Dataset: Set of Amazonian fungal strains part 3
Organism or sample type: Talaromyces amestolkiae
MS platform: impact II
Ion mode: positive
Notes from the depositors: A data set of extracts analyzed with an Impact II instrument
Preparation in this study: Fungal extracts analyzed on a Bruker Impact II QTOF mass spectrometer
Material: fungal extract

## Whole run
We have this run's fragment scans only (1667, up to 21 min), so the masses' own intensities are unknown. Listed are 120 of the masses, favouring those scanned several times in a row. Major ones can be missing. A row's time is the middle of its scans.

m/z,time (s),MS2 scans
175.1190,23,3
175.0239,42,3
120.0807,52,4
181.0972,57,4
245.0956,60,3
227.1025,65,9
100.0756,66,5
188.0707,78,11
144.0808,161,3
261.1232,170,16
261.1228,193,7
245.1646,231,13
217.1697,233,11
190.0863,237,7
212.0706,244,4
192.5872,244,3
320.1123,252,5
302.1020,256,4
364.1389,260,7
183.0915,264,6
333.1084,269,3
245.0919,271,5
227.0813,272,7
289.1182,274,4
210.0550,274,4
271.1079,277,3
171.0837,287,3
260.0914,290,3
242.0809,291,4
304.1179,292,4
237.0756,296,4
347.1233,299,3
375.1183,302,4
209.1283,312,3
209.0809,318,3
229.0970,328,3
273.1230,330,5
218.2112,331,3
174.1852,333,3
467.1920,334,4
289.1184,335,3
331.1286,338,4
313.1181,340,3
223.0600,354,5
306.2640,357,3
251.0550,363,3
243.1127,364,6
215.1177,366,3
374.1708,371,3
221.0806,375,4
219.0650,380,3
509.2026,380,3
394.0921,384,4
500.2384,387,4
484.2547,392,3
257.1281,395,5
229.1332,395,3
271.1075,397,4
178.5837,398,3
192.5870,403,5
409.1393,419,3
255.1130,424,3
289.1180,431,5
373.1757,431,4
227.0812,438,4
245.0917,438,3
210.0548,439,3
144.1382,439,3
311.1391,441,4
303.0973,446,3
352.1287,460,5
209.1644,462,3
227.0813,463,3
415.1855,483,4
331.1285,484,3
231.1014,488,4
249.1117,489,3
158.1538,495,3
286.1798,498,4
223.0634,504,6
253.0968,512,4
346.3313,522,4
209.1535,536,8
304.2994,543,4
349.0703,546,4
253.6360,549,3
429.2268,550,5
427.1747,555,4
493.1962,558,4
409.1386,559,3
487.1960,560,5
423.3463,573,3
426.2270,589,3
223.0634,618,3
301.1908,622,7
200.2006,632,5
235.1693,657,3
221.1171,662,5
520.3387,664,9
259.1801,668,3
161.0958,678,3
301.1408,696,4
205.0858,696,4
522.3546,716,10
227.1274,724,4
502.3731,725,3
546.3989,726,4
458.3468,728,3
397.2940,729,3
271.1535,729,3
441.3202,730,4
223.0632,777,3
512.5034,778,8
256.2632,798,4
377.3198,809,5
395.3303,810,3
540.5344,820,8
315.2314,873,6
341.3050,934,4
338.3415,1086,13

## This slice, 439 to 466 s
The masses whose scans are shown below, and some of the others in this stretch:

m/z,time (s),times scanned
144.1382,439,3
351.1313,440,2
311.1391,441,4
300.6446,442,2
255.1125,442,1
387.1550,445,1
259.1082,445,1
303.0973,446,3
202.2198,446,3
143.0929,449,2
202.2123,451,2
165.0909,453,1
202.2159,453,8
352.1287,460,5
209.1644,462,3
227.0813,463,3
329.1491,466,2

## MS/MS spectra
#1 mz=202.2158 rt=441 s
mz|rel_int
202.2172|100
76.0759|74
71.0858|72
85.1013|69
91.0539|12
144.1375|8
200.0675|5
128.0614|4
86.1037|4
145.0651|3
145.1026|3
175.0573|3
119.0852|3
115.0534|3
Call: Likely formula C12H27NO ([M+H]+, ion C12H28NO+).
Assigned peaks: 71.0858 = C5H11+ (loss of C7H17NO); 76.0759 = C3H10NO+ (loss of C9H18); 85.1013 = C6H13+ (loss of C6H15NO); 144.1375 = C8H18NO+ (loss of C4H10); 202.2172 = precursor

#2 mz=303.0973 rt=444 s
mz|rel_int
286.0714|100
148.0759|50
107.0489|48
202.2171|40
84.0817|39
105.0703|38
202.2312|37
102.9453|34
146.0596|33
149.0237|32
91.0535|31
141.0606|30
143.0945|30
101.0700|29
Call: Best ion formula, uncertain: C15H15N2O5+.

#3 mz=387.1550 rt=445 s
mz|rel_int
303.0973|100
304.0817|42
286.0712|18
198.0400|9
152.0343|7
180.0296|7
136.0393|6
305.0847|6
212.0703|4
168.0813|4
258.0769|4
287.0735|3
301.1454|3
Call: Likely formula C20H22N2O6 ([M+H]+, ion C20H23N2O6+).
Assigned peaks: 136.0393 = C7H6NO2+; 152.0343 = C7H6NO3+; 180.0296 = C8H6NO4+; 198.0400 = C8H8NO5+ (loss of C12H15NO); 212.0703 = C13H10NO2+ (loss of C7H13NO4); 286.0712 = C15H12NO5+ (loss of C5H11NO); 303.0973 = C15H15N2O5+ (loss of C5H8O); 304.0817 = C15H14NO6+ (loss of C5H9N)

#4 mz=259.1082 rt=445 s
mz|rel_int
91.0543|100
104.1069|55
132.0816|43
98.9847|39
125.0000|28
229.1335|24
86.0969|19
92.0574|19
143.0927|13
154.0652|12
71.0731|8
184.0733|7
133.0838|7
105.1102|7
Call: Low-mass fragments fit 143.0927 C5H11N4O+, 104.1069 C5H14NO+, 91.0543 C7H7+. Often a marker: 104.1069 (choline), 91.0543 (benzyl or tropylium); isomers are possible. Formula: undetermined. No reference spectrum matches.

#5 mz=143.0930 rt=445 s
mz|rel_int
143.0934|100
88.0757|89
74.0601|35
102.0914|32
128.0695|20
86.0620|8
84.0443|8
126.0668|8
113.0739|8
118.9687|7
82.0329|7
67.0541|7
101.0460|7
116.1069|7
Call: Low-mass fragments fit 102.0914 C5H12NO+, 88.0757 C4H10NO+, 84.0443 C4H6NO+, 74.0601 C3H8NO+, 67.0541 C5H7+. Formula: undetermined. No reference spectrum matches.

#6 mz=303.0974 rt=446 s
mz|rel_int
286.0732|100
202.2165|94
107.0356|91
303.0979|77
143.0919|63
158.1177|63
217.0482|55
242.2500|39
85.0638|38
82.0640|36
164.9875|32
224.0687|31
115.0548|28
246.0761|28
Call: Low-mass fragments fit 115.0548 C9H7+. Formula: undetermined. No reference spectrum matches.

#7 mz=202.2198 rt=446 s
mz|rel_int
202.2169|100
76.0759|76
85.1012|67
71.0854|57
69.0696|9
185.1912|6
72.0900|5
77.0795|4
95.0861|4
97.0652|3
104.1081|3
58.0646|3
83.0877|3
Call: Formula: undetermined. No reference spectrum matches.

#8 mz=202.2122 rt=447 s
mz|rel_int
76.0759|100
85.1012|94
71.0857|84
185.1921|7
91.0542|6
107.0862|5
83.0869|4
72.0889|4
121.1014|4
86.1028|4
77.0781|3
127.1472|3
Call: Formula: undetermined. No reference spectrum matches.

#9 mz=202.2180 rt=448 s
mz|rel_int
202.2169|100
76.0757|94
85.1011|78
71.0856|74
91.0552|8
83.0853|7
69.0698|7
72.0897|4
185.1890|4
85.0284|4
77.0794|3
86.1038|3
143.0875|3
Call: Likely formula C12H27NO ([M+H]+, ion C12H28NO+).
Assigned peaks: 69.0698 = C5H9+; 71.0856 = C5H11+ (loss of C7H17NO); 76.0757 = C3H10NO+ (loss of C9H18); 83.0853 = C6H11+; 85.1011 = C6H13+ (loss of C6H15NO); 202.2169 = precursor

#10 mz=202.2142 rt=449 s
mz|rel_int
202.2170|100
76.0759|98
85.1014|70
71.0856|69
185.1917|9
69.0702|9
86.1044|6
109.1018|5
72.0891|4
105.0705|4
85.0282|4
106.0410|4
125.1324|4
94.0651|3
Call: Likely formula C12H27NO ([M+H]+, ion C12H28NO+).
Assigned peaks: 69.0702 = C5H9+; 71.0856 = C5H11+ (loss of C7H17NO); 76.0759 = C3H10NO+ (loss of C9H18); 85.1014 = C6H13+ (loss of C6H15NO); 109.1018 = C8H13+; 202.2170 = precursor

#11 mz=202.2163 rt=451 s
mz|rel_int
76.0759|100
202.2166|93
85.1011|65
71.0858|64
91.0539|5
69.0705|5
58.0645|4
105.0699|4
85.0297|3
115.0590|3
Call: Likely formula C12H27NO ([M+H]+, ion C12H28NO+).
Assigned peaks: 58.0645 = C3H8N+ (loss of C9H20O); 69.0705 = C5H9+; 71.0858 = C5H11+ (loss of C7H17NO); 76.0759 = C3H10NO+ (loss of C9H18); 85.1011 = C6H13+ (loss of C6H15NO); 202.2166 = precursor

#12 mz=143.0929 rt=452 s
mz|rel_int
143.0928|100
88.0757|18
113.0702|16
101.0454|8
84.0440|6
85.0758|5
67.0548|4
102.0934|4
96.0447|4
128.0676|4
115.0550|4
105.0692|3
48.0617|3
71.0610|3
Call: Best ion formula, uncertain: C5H11N4O+.

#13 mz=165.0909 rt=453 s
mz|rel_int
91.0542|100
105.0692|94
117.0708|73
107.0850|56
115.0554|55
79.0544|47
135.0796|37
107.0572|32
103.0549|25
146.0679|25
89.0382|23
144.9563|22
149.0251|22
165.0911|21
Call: The ion is C10H13O2+.
Structure candidates for C10H12O2 [M+H]+, most likely first: 25% O-Cresyl glycidyl ether, Cc1ccccc1OCC1CO1; 4% (6-methyl-1,3-dihydro-2-benzofuran-5-yl)methanol, Cc1cc2c(cc1CO)COC2; 71% not listed
Assigned peaks: 79.0544 = C6H7+ (loss of C4H6O2); 89.0382 = C7H5+ (loss of C3H8O2); 91.0542 = C7H7+ (loss of C3H6O2); 103.0549 = C8H7+ (loss of C2H6O2); 105.0692 = C8H9+ (loss of C2H4O2); 107.0850 = C8H11+ (loss of C2H2O2); 117.0708 = C9H9+ (loss of CH4O2); 135.0796 = C9H11O+ (loss of CH2O); 165.0911 = precursor

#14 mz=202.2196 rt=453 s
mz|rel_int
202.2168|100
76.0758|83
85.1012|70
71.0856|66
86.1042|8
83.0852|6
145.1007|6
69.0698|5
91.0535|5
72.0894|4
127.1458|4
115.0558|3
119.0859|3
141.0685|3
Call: Formula: undetermined. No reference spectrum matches.

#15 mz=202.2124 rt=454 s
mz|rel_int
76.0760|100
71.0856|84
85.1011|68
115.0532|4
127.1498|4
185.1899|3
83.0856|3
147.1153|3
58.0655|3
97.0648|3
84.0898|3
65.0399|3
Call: Formula: undetermined. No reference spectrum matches.

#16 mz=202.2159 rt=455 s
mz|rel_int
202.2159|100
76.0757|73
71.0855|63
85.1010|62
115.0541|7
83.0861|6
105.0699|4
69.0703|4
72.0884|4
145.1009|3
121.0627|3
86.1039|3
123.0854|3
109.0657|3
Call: Likely formula C12H27NO ([M+H]+, ion C12H28NO+).
Assigned peaks: 69.0703 = C5H9+; 71.0855 = C5H11+ (loss of C7H17NO); 76.0757 = C3H10NO+ (loss of C9H18); 83.0861 = C6H11+; 85.1010 = C6H13+ (loss of C6H15NO); 202.2159 = precursor

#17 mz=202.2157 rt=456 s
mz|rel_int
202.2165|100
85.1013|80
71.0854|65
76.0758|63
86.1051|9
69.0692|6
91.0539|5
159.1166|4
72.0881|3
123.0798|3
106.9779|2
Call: Likely formula C12H27NO ([M+H]+, ion C12H28NO+).
Assigned peaks: 69.0692 = C5H9+; 71.0854 = C5H11+ (loss of C7H17NO); 76.0758 = C3H10NO+ (loss of C9H18); 85.1013 = C6H13+ (loss of C6H15NO); 202.2165 = precursor

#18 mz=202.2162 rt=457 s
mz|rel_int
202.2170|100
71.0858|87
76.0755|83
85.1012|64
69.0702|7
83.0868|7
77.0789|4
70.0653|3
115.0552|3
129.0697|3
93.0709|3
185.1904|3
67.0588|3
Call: Likely formula C12H27NO ([M+H]+, ion C12H28NO+).
Assigned peaks: 69.0702 = C5H9+; 71.0858 = C5H11+ (loss of C7H17NO); 76.0755 = C3H10NO+ (loss of C9H18); 85.1012 = C6H13+ (loss of C6H15NO); 202.2170 = precursor

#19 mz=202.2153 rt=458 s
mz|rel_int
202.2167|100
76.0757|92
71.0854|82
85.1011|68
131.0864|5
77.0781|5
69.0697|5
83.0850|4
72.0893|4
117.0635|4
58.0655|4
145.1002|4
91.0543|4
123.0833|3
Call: Likely formula C12H27NO ([M+H]+, ion C12H28NO+).
Assigned peaks: 58.0655 = C3H8N+ (loss of C9H20O); 69.0697 = C5H9+; 71.0854 = C5H11+ (loss of C7H17NO); 76.0757 = C3H10NO+ (loss of C9H18); 83.0850 = C6H11+; 85.1011 = C6H13+ (loss of C6H15NO); 202.2167 = precursor

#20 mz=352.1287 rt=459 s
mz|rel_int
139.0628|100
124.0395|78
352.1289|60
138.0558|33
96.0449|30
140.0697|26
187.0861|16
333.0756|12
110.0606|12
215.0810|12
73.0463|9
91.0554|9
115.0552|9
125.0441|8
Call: Likely formula C19H17N3O4 ([M+H]+, ion C19H18N3O4+).
Assigned peaks: 96.0449 = C5H6NO+; 110.0606 = C6H8NO+; 115.0552 = C9H7+; 124.0395 = C6H6NO2+; 138.0558 = C7H8NO2+; 139.0628 = C7H9NO2+•; 187.0861 = C11H11N2O+ (loss of C8H7NO3); 215.0810 = C12H11N2O2+ (loss of C7H7NO2); 352.1289 = precursor

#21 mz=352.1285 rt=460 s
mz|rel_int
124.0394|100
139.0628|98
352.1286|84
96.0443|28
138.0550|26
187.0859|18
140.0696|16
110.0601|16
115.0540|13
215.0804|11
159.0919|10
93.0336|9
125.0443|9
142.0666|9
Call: Likely formula C19H17N3O4 ([M+H]+, ion C19H18N3O4+).
Assigned peaks: 93.0336 = C6H5O+; 96.0443 = C5H6NO+; 110.0601 = C6H8NO+; 115.0540 = C9H7+; 124.0394 = C6H6NO2+; 138.0550 = C7H8NO2+; 139.0628 = C7H9NO2+•; 159.0919 = C10H11N2+ (loss of C9H7NO4); 187.0859 = C11H11N2O+ (loss of C8H7NO3); 352.1286 = precursor

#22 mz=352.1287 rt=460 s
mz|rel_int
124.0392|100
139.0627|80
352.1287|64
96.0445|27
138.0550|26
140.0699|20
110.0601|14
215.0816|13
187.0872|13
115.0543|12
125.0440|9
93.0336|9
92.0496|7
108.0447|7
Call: Likely formula C19H17N3O4 ([M+H]+, ion C19H18N3O4+).
Assigned peaks: 92.0496 = C6H6N+; 93.0336 = C6H5O+; 96.0445 = C5H6NO+; 108.0447 = C6H6NO+; 110.0601 = C6H8NO+; 115.0543 = C9H7+; 124.0392 = C6H6NO2+; 138.0550 = C7H8NO2+; 139.0627 = C7H9NO2+•; 140.0699 = C7H10NO2+; 187.0872 = C11H11N2O+ (loss of C8H7NO3); 215.0816 = C12H11N2O2+ (loss of C7H7NO2); 352.1287 = precursor

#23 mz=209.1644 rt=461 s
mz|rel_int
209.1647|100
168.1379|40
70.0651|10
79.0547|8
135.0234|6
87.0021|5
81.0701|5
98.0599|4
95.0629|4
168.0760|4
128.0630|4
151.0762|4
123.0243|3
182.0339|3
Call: Best ion formula, uncertain: C12H21N2O+.
Assigned peaks: 70.0651 = C4H8N+ (loss of C8H13NO); 79.0547 = C6H7+ (loss of C6H14N2O); 81.0701 = C6H9+ (loss of C6H12N2O); 98.0599 = C5H8NO+ (loss of C7H13N); 168.1379 = C10H18NO+ (loss of C2H3N); 209.1647 = precursor

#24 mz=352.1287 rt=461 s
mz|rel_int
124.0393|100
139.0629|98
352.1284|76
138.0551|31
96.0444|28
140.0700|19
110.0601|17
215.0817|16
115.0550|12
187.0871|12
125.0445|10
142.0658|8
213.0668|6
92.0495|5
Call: Likely formula C19H17N3O4 ([M+H]+, ion C19H18N3O4+).
Assigned peaks: 92.0495 = C6H6N+; 96.0444 = C5H6NO+; 110.0601 = C6H8NO+; 115.0550 = C9H7+; 124.0393 = C6H6NO2+; 138.0551 = C7H8NO2+; 139.0629 = C7H9NO2+•; 140.0700 = C7H10NO2+; 142.0658 = C10H8N+; 187.0871 = C11H11N2O+ (loss of C8H7NO3); 213.0668 = C12H9N2O2+ (loss of C7H9NO2); 215.0817 = C12H11N2O2+ (loss of C7H7NO2); 352.1284 = precursor

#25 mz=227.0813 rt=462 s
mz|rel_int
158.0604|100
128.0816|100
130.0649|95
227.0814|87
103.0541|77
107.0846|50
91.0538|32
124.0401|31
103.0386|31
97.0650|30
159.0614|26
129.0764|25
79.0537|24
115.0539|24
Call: Best ion formula, uncertain: C13H11N2O2+.

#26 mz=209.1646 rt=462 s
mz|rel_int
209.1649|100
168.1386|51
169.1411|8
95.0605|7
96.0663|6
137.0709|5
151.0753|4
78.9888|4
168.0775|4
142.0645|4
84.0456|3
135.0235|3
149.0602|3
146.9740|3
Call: Best ion formula, uncertain: C12H21N2O+.
Assigned peaks: 95.0605 = C5H7N2+ (loss of C7H14O); 137.0709 = C7H9N2O+ (loss of C5H12); 168.1386 = C10H18NO+ (loss of C2H3N); 209.1649 = precursor

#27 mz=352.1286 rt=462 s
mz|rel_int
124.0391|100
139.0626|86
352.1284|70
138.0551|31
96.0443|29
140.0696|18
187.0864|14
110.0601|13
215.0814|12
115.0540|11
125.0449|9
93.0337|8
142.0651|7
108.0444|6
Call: Likely formula C19H17N3O4 ([M+H]+, ion C19H18N3O4+).
Assigned peaks: 93.0337 = C6H5O+; 96.0443 = C5H6NO+; 108.0444 = C6H6NO+; 110.0601 = C6H8NO+; 115.0540 = C9H7+; 124.0391 = C6H6NO2+; 138.0551 = C7H8NO2+; 139.0626 = C7H9NO2+•; 142.0651 = C10H8N+; 187.0864 = C11H11N2O+ (loss of C8H7NO3); 215.0814 = C12H11N2O2+ (loss of C7H7NO2); 352.1284 = precursor

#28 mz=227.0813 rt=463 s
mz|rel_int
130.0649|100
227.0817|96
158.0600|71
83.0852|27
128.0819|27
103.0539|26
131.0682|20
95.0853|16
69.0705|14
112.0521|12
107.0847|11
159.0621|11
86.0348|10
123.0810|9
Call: Best ion formula, uncertain: C13H11N2O2+.
Assigned peaks: 103.0539 = C8H7+ (loss of C5H4N2O2); 130.0649 = C9H8N+ (loss of C4H3NO2); 158.0600 = C10H8NO+ (loss of C3H3NO); 227.0817 = precursor

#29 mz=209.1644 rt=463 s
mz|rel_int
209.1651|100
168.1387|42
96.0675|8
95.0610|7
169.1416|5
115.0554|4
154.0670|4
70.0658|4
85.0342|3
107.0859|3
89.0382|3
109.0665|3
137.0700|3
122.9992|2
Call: Best ion formula, uncertain: C12H21N2O+.
Assigned peaks: 70.0658 = C4H8N+ (loss of C8H13NO); 89.0382 = C7H5+; 95.0610 = C5H7N2+ (loss of C7H14O); 107.0859 = C8H11+ (loss of C4H10N2O); 168.1387 = C10H18NO+ (loss of C2H3N); 209.1651 = precursor

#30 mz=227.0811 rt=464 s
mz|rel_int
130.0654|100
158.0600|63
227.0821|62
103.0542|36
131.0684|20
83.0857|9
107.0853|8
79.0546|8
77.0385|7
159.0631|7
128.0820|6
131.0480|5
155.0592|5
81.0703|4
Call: Best ion formula, uncertain: C13H11N2O2+.
Assigned peaks: 77.0385 = C6H5+ (loss of C7H6N2O2); 79.0546 = C6H7+ (loss of C7H4N2O2); 103.0542 = C8H7+ (loss of C5H4N2O2); 130.0654 = C9H8N+ (loss of C4H3NO2); 158.0600 = C10H8NO+ (loss of C3H3NO); 227.0821 = precursor

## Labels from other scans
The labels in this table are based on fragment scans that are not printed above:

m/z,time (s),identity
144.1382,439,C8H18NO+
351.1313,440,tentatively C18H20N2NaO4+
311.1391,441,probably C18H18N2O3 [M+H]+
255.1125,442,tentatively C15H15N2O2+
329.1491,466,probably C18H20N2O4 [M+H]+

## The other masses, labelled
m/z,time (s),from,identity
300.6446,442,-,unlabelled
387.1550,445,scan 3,probably C20H22N2O6 [M+H]+
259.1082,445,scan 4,unlabelled
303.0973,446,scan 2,tentatively C15H15N2O5+
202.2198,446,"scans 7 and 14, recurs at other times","unlabelled (perhaps background, or a peak's tail)"
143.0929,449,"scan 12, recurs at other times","tentatively C5H11N4O+ (perhaps background, or a peak's tail)"
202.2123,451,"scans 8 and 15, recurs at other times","unlabelled (perhaps background, or a peak's tail)"
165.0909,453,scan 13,C10H13O2+
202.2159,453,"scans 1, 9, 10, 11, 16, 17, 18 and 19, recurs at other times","probably C12H27NO [M+H]+ (perhaps background, or a peak's tail)"
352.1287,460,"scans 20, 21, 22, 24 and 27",probably C19H17N3O4 [M+H]+
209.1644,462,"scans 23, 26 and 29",tentatively C12H21N2O+
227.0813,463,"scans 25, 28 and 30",tentatively C13H11N2O2+